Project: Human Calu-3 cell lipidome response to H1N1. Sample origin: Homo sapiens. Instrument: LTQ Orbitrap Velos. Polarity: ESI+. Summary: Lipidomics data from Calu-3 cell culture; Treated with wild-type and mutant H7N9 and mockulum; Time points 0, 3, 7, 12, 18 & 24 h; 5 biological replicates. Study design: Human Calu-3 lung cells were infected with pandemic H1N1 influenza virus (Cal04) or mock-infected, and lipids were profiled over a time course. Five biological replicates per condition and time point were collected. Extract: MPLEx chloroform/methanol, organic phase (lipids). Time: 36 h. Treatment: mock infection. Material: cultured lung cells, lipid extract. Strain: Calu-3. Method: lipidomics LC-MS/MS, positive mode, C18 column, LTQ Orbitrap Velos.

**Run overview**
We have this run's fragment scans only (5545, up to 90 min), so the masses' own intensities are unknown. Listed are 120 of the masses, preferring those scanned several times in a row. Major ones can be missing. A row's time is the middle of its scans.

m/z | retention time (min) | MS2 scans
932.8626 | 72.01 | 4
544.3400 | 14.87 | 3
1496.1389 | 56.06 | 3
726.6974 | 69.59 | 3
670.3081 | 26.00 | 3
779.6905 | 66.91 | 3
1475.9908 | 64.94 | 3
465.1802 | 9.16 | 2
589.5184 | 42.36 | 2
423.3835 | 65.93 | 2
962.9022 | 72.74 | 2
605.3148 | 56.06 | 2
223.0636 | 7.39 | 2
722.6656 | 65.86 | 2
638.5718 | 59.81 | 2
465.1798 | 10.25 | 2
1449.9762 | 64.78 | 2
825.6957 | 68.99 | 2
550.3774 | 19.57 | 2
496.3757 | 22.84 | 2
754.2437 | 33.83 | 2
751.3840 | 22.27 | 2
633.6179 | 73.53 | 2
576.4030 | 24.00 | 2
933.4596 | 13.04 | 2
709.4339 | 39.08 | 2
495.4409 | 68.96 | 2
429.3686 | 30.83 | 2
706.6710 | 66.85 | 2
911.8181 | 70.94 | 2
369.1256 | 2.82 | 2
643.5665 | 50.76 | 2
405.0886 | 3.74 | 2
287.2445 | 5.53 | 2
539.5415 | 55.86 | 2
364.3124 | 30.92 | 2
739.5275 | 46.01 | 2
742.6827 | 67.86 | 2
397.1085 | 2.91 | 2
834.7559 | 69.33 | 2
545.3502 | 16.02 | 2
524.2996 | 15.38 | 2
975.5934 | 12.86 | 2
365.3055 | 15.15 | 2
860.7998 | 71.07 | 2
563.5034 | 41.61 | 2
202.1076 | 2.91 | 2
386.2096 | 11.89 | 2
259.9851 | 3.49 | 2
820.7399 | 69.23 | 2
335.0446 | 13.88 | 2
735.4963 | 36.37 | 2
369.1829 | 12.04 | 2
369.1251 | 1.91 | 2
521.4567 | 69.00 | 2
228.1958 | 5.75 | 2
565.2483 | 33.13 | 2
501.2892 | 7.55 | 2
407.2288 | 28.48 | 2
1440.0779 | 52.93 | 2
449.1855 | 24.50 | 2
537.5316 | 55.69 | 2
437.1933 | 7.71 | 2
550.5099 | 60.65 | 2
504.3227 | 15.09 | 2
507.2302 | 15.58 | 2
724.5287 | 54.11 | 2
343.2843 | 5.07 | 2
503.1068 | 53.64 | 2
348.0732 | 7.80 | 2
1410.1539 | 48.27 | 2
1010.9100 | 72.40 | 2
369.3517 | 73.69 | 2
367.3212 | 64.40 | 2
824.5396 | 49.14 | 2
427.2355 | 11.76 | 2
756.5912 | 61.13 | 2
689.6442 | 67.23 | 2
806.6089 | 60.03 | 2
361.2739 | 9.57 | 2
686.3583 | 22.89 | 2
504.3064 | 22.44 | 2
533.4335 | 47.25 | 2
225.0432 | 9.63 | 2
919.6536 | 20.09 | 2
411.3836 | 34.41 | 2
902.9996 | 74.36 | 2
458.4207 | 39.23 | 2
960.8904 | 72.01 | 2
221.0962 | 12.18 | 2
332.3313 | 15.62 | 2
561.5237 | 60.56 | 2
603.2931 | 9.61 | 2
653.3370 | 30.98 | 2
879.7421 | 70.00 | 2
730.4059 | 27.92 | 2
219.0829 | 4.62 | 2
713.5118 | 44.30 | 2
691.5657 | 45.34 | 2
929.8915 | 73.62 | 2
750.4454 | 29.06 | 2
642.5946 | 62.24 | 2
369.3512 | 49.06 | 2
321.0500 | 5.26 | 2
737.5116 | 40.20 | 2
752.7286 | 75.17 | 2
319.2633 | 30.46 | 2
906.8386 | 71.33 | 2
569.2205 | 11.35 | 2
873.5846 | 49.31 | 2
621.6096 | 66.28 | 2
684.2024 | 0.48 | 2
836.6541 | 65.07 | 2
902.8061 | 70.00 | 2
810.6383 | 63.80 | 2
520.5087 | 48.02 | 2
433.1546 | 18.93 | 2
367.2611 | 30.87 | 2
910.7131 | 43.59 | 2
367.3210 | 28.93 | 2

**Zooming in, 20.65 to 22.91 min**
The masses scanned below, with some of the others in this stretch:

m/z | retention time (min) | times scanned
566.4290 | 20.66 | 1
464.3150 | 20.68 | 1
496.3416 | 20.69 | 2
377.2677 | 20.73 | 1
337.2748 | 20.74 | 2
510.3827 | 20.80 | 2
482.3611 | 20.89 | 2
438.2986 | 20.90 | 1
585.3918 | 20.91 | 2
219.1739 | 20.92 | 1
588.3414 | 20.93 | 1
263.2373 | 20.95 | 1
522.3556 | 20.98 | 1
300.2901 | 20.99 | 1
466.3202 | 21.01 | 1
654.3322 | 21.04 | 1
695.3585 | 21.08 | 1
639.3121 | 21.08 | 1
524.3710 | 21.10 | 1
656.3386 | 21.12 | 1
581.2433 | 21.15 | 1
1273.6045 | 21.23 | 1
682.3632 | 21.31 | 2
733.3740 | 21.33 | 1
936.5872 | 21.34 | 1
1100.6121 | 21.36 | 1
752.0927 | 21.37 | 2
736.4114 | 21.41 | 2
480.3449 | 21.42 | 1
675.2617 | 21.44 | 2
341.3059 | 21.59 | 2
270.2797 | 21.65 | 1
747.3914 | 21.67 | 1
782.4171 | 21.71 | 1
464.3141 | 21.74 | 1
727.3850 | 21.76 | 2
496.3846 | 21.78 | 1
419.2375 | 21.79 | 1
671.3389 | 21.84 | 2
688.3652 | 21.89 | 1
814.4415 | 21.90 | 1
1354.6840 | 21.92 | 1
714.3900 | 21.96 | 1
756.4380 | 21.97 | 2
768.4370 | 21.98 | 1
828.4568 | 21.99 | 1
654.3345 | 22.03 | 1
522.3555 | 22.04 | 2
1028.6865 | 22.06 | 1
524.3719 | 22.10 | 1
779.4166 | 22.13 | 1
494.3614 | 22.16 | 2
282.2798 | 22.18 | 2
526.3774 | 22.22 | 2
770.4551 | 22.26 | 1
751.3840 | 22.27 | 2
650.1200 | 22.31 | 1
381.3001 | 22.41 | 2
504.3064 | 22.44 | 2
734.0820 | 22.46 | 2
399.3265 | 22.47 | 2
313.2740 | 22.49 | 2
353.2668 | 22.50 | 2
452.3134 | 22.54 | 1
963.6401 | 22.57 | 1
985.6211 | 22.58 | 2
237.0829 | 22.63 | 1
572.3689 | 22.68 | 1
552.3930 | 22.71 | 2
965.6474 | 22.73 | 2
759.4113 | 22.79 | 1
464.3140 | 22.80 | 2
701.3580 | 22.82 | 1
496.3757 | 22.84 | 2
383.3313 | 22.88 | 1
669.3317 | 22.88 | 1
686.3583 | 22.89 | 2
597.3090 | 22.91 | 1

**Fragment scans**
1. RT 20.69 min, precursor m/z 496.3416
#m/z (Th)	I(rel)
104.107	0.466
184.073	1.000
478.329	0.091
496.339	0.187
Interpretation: [M+H]+ of LPC 16:0, C24H50NO7P (rule-based lipid annotation).
Peak formulas, by exact mass: 104.107 = C5H14NO+; 184.073 = C5H15NO4P+; 478.329 = C24H49NO6P+ loss of H2O; 496.339 = C24H51NO7P+ precursor

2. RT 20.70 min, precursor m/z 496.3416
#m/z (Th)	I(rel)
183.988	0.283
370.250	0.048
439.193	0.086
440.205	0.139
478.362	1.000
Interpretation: Ion formula C24H51NO7P+; adduct and structure open. This scan alone may not settle the call. Much of the strong signal is not assigned to this ion.

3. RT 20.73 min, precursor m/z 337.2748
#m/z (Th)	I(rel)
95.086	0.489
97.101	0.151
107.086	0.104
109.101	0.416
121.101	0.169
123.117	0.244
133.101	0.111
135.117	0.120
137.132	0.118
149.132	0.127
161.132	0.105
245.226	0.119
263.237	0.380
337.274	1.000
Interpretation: Likely the lipid MG 18:2 (C21H38O4, [M+H-H2O]+). Confidence 0.72.
Peak formulas, by exact mass: 95.086 = C7H11+; 97.101 = C7H13+; 107.086 = C8H11+; 109.101 = C8H13+; 121.101 = C9H13+; 123.117 = C9H15+; 133.101 = C10H13+; 135.117 = C10H15+; 137.132 = C10H17+; 149.132 = C11H17+ loss of C10H20O3; 161.132 = C12H17+ loss of C9H20O3; 245.226 = C18H29+ loss of C3H8O3; 263.237 = C18H31O+ loss of C3H6O2; 337.274 = C21H37O3+ precursor

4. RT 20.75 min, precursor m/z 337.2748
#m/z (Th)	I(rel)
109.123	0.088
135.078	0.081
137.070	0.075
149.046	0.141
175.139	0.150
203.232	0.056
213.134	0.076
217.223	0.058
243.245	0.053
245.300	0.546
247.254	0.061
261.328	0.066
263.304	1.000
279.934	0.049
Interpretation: Ion formula C21H37O3+; adduct and structure open. This scan alone may not settle the call. Much of the strong signal is not assigned to this ion.

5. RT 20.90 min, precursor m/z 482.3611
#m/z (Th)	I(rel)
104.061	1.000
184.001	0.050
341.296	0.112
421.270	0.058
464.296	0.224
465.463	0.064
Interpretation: Ion formula C24H53NO6P+; adduct and structure open. This scan alone may not settle the call.

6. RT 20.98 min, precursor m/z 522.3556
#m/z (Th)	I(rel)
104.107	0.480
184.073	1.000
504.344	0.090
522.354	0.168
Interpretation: lysophosphatidylcholine; LPC 18:1; C26H52NO7P; [M+H]+.
Peak formulas, by exact mass: 104.107 = C5H14NO+; 184.073 = C5H15NO4P+; 504.344 = C26H51NO6P+ loss of H2O; 522.354 = C26H53NO7P+ precursor

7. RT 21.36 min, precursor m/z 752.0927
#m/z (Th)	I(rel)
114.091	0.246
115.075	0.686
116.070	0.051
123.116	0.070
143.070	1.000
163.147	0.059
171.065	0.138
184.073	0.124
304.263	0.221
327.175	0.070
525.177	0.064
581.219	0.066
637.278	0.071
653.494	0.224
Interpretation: By mass alone: 143.070 C7H11O3+, 115.075 C6H11O2+, 114.091 C6H12NO+.

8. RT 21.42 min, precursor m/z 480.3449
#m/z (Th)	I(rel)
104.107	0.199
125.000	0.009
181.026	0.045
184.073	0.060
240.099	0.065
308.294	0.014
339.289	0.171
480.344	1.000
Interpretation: C24H51NO6P+; most likely C24H50NO6P as [M+H]+. No structure assigned. Confidence 0.93.
Peak formulas, by exact mass: 104.107 = C5H14NO+; 125.000 = C2H6O4P+; 181.026 = C5H10O5P+; 184.073 = C5H15NO4P+; 240.099 = C8H19NO5P+; 308.294 = C20H38NO+; 339.289 = C21H39O3+; 480.344 = C24H51NO6P+ precursor

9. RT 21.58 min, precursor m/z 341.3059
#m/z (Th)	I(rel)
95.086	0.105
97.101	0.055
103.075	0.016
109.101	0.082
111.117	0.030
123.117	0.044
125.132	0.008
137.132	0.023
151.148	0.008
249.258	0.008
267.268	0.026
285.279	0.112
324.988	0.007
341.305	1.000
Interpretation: Likely the lipid MG 18:0 (C21H42O4, [M+H-H2O]+). Confidence 0.83.
Peak formulas, by exact mass: 95.086 = C7H11+; 97.101 = C7H13+; 103.075 = C5H11O2+; 109.101 = C8H13+; 111.117 = C8H15+; 123.117 = C9H15+; 125.132 = C9H17+; 137.132 = C10H17+; 151.148 = C11H19+ loss of C10H22O3; 249.258 = C18H33+ loss of C3H8O3; 267.268 = C18H35O+ loss of C3H6O2; 285.279 = C18H37O2+ loss of C3H4O; 341.305 = C21H41O3+ precursor

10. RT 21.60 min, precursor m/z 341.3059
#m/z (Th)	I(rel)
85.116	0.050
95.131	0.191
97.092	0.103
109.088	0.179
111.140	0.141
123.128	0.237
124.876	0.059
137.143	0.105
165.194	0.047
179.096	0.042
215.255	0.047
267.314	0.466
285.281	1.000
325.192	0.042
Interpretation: Ion formula C21H41O3+; adduct and structure open. This scan alone may not settle the call.

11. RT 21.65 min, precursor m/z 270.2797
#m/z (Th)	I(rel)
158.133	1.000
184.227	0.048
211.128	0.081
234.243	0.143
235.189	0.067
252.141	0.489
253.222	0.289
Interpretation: Ion formula C17H36NO+; adduct and structure open. This scan alone may not settle the call.

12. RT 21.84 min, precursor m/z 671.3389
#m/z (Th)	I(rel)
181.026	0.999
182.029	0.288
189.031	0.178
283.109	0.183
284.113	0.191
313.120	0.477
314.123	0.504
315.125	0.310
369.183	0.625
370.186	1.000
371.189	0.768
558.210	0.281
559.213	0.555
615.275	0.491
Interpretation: Neutral losses: C4H8 to 615.275.

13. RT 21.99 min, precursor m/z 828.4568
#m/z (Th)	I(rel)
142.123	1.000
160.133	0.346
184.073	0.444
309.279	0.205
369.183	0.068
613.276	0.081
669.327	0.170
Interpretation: By mass alone: 160.133 C8H18NO2+, 142.123 C8H16NO+.

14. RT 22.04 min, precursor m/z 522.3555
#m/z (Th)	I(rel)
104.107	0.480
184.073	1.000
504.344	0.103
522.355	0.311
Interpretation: Lipid: LPC 18:1 (C26H52NO7P, [M+H]+).
Peak formulas, by exact mass: 104.107 = C5H14NO+; 184.073 = C5H15NO4P+; 504.344 = C26H51NO6P+ loss of H2O; 522.355 = C26H53NO7P+ precursor

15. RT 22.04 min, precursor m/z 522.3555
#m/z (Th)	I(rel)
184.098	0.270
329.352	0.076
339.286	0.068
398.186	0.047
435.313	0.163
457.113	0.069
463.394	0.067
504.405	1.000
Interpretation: Ion formula C26H53NO7P+; adduct and structure open. This scan alone may not settle the call.

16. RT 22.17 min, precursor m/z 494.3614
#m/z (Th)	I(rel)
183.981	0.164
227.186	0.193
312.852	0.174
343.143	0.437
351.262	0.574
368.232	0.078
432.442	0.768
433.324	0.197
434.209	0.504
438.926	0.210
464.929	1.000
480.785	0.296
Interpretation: Ion formula C25H53NO6P+; adduct and structure open. This scan alone may not settle the call.

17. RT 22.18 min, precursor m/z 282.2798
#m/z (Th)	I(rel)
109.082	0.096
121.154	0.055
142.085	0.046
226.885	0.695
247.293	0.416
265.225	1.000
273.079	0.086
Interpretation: Tentative composition C18H36NO+. Much of the strong signal is not assigned to this ion.

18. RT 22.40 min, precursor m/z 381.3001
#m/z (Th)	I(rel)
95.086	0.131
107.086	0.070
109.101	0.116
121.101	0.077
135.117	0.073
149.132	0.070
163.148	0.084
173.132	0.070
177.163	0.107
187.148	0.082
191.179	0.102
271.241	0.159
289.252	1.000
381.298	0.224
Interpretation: C23H41O4+; most likely C23H40O4 as [M+H]+. No structure assigned. Confidence 0.95.
Peak formulas, by exact mass: 95.086 = C7H11+; 107.086 = C8H11+; 109.101 = C8H13+; 121.101 = C9H13+; 135.117 = C10H15+; 149.132 = C11H17+; 163.148 = C12H19+; 173.132 = C13H17+; 177.163 = C13H21+; 187.148 = C14H19+; 191.179 = C14H23+ loss of C9H18O4; 271.241 = C20H31+; 289.252 = C20H33O+ loss of C3H8O3; 381.298 = C23H41O4+ precursor

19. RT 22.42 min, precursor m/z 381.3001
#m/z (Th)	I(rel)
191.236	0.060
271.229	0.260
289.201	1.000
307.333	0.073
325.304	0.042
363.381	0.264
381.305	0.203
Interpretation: Ion formula C23H41O4+; adduct and structure open. This scan alone may not settle the call. Much of the strong signal is not assigned to this ion.

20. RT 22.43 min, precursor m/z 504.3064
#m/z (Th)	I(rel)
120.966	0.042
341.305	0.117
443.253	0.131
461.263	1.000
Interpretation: [M+Na]+ of LPE 18:0, C23H48NO7P; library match, given at the level the spectrum supports.
Peak formulas, by exact mass: 341.305 = C21H41O3+ loss of C2H7NNaO4P; 443.253 = C21H41NaO6P+ loss of C2H7NO; 461.263 = C21H43NaO7P+ loss of C2H5N

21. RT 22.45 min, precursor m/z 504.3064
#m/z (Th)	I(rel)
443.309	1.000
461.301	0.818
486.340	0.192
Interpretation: Ion formula C23H48NNaO7P+; adduct and structure open. This scan alone may not settle the call.

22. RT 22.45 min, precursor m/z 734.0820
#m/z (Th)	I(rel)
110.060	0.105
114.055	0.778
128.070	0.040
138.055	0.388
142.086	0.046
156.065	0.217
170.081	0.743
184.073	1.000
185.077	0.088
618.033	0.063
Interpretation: By mass alone: 170.081 C8H12NO3+, 156.065 C7H10NO3+, 138.055 C7H8NO2+, 114.055 C5H8NO2+, 110.060 C6H8NO+.

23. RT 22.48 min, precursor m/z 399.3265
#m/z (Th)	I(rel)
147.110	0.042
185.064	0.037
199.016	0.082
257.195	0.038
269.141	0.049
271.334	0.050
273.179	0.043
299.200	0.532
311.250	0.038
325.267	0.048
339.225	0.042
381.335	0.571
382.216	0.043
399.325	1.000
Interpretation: Ion formula C27H43O2+; adduct and structure open. This scan alone may not settle the call.

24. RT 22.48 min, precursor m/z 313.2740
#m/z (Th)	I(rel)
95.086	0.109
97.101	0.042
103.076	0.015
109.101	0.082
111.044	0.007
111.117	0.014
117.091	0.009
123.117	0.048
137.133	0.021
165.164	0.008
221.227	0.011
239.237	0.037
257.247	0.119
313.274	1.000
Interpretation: Ion formula C19H37O3+; adduct and structure open. Confidence 1.00.
Peak formulas, by exact mass: 95.086 = C7H11+; 97.101 = C7H13+; 103.076 = C5H11O2+; 109.101 = C8H13+; 111.044 = C6H7O2+; 111.117 = C8H15+; 117.091 = C6H13O2+ loss of C13H24O; 123.117 = C9H15+ loss of C10H22O3; 137.133 = C10H17+ loss of C9H20O3; 165.164 = C12H21+ loss of C7H16O3; 221.227 = C16H29+ loss of C3H8O3; 239.237 = C16H31O+ loss of C3H6O2; 257.247 = C16H33O2+ loss of C3H4O; 313.274 = C19H37O3+ precursor

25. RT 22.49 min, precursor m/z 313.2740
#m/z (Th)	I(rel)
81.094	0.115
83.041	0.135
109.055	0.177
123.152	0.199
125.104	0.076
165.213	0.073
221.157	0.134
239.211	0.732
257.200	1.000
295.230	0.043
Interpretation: Ion formula C19H37O3+; adduct and structure open. This scan alone may not settle the call.

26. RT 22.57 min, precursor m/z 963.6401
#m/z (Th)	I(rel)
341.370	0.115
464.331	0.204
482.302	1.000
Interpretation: Ion formula C46H97N2O14P2+; adduct and structure open. This scan alone may not settle the call. Confidence 0.93.
Peak formulas, by exact mass: 482.302 = C26H45NO5P+

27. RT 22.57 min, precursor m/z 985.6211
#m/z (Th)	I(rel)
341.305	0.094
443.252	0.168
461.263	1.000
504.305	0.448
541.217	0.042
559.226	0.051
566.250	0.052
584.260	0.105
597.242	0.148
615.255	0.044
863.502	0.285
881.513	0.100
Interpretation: A weak lead: LPE 18:0, C23H48NO7P, [2M+Na]+. Another ion of the same compound would help confirm this. Confidence 0.58.
Peak formulas, by exact mass: 566.250 = C21H46NO12P2+; 584.260 = C21H48NO13P2+

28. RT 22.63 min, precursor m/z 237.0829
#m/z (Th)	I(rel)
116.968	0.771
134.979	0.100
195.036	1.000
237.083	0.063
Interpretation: Reads as inorganic or metal-containing ion. Confidence 0.93.

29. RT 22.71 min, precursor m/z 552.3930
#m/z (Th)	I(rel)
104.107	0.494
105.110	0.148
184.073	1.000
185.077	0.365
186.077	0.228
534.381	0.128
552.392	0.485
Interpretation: Likely the lipid LPC 20:1 (C28H56NO7P, [M+H]+). The selected precursor is its M+2 isotope peak. Confidence 0.76.

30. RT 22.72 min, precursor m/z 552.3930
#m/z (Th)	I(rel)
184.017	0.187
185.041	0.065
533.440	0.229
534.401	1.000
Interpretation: Tentative composition C28H57NO7P+. The selected precursor is its M+2 isotope peak.

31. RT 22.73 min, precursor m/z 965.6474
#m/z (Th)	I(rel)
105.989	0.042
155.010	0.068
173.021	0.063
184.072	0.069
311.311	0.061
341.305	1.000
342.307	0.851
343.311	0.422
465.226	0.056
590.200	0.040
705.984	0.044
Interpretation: Tentative composition C46H97N2O14P2+. The selected precursor is its M+2 isotope peak. Confidence 0.65.

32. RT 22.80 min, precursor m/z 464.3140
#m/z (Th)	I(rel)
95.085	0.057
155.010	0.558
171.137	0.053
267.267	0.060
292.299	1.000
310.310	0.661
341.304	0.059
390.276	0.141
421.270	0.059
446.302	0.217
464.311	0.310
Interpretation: Tentative: LPE O-18:2 (C23H46NO6P, [M+H]+).
Peak formulas, by exact mass: 95.085 = C7H11+; 155.010 = C3H8O5P+; 292.299 = C20H38N+ loss of C3H9O6P; 310.310 = C20H40NO+ loss of C3H7O5P; 390.276 = C20H41NO4P+ loss of C3H6O2; 446.302 = C23H45NO5P+ loss of H2O; 464.311 = C23H47NO6P+ precursor

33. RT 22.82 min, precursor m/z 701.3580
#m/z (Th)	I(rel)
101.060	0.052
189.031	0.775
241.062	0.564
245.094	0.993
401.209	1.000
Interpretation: Tentative composition C35H59O10P2+. Confidence 0.75.
Peak formulas, by exact mass: 101.060 = C5H9O2+; 189.031 = C7H10O4P+; 241.062 = C11H14O4P+; 245.094 = C11H18O4P+; 401.209 = C20H34O6P+

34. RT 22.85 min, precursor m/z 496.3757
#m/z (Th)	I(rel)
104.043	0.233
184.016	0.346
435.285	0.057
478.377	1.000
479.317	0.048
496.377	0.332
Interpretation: Ion formula C25H55NO6P+; adduct and structure open. This scan alone may not settle the call. Much of the strong signal is not assigned to this ion.

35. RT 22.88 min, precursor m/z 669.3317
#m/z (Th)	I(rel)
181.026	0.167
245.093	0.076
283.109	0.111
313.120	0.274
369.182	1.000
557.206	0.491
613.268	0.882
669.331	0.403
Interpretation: Neutral losses: C4H8 to 613.268. Ranked ion formulas (unconfirmed): C41H46N2NaO5+ 0.13.

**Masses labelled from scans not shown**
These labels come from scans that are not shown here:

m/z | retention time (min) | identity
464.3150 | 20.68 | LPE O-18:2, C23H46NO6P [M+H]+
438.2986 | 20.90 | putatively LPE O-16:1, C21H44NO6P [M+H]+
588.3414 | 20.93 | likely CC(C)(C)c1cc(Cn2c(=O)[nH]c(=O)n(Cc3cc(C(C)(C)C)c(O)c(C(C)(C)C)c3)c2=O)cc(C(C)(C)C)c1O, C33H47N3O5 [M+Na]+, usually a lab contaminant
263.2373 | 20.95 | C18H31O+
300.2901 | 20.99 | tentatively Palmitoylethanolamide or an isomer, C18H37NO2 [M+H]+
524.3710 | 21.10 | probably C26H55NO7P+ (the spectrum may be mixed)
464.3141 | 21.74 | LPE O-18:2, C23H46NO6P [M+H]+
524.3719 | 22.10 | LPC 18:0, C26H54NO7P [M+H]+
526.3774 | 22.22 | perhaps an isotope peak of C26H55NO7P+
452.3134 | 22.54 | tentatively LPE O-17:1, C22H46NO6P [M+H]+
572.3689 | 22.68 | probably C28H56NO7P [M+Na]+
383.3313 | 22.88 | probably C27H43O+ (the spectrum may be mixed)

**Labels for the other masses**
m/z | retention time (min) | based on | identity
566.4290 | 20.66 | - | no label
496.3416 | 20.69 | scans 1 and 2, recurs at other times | LPC 16:0, C24H50NO7P [M+H]+ (perhaps background, or a peak's tail)
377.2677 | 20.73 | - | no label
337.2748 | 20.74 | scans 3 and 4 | likely MG 18:2, C21H38O4 [M+H-H2O]+
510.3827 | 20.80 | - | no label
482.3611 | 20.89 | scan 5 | probably C24H53NO6P+
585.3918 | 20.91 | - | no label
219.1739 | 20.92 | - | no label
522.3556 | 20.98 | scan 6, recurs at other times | LPC 18:1, C26H52NO7P [M+H]+ (perhaps background, or a peak's tail)
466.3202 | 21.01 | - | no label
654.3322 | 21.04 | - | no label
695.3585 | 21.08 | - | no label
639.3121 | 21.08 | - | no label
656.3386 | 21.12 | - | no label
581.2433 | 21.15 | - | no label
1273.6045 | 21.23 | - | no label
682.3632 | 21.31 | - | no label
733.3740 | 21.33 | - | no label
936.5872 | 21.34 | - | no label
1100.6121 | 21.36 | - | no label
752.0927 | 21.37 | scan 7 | no label
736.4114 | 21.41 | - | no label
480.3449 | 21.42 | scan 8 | probably C24H50NO6P [M+H]+
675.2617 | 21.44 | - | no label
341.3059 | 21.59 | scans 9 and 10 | likely MG 18:0, C21H42O4 [M+H-H2O]+
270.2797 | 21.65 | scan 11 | probably C17H36NO+
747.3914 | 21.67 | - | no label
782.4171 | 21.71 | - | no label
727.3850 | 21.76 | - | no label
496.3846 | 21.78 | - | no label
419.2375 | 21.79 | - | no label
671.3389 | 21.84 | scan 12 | no label
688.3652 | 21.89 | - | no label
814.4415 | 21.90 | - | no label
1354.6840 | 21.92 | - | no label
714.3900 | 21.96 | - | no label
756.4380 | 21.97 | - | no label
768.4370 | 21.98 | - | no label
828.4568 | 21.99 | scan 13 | no label
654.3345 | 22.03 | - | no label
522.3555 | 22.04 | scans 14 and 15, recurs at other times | LPC 18:1, C26H52NO7P [M+H]+ (perhaps background, or a peak's tail)
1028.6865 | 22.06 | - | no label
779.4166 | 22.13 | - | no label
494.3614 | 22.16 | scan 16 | probably C25H53NO6P+
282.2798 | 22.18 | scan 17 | tentatively C18H36NO+ (the spectrum may be mixed)
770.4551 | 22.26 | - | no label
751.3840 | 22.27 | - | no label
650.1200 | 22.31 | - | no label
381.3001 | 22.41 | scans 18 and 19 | probably C23H40O4 [M+H]+
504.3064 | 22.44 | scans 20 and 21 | putatively LPE 18:0, C23H48NO7P [M+Na]+
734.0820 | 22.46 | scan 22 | no label
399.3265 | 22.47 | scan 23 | probably C27H43O2+
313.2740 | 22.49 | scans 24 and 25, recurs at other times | C19H37O3+ (perhaps background, or a peak's tail)
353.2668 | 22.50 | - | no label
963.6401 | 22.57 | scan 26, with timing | probably [2M+H]+ of the molecule that gives 985.6211 (tentatively LPE 18:0)
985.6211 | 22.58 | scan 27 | tentatively LPE 18:0, C23H48NO7P [2M+Na]+
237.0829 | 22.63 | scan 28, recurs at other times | probably an inorganic or metal-containing ion (perhaps background, or a peak's tail)
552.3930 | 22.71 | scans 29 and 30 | perhaps an isotope peak of C28H57NO7P+
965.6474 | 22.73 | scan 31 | perhaps an isotope peak of C46H97N2O14P2+
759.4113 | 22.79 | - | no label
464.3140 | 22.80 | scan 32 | tentatively LPE O-18:2 or an isomer, C23H46NO6P [M+H]+
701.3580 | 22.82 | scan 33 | tentatively C35H59O10P2+
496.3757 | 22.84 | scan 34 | probably C25H55NO6P+ (the spectrum may be mixed)
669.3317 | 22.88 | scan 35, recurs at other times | no label (perhaps background, or a peak's tail)
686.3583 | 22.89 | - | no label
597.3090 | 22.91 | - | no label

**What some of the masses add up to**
- At 22.58 min, 2 masses probably come from one molecule, tentatively LPE 18:0 (C23H48NO7P): 985.6211 [2M+Na]+ and 963.6401 [2M+H]+.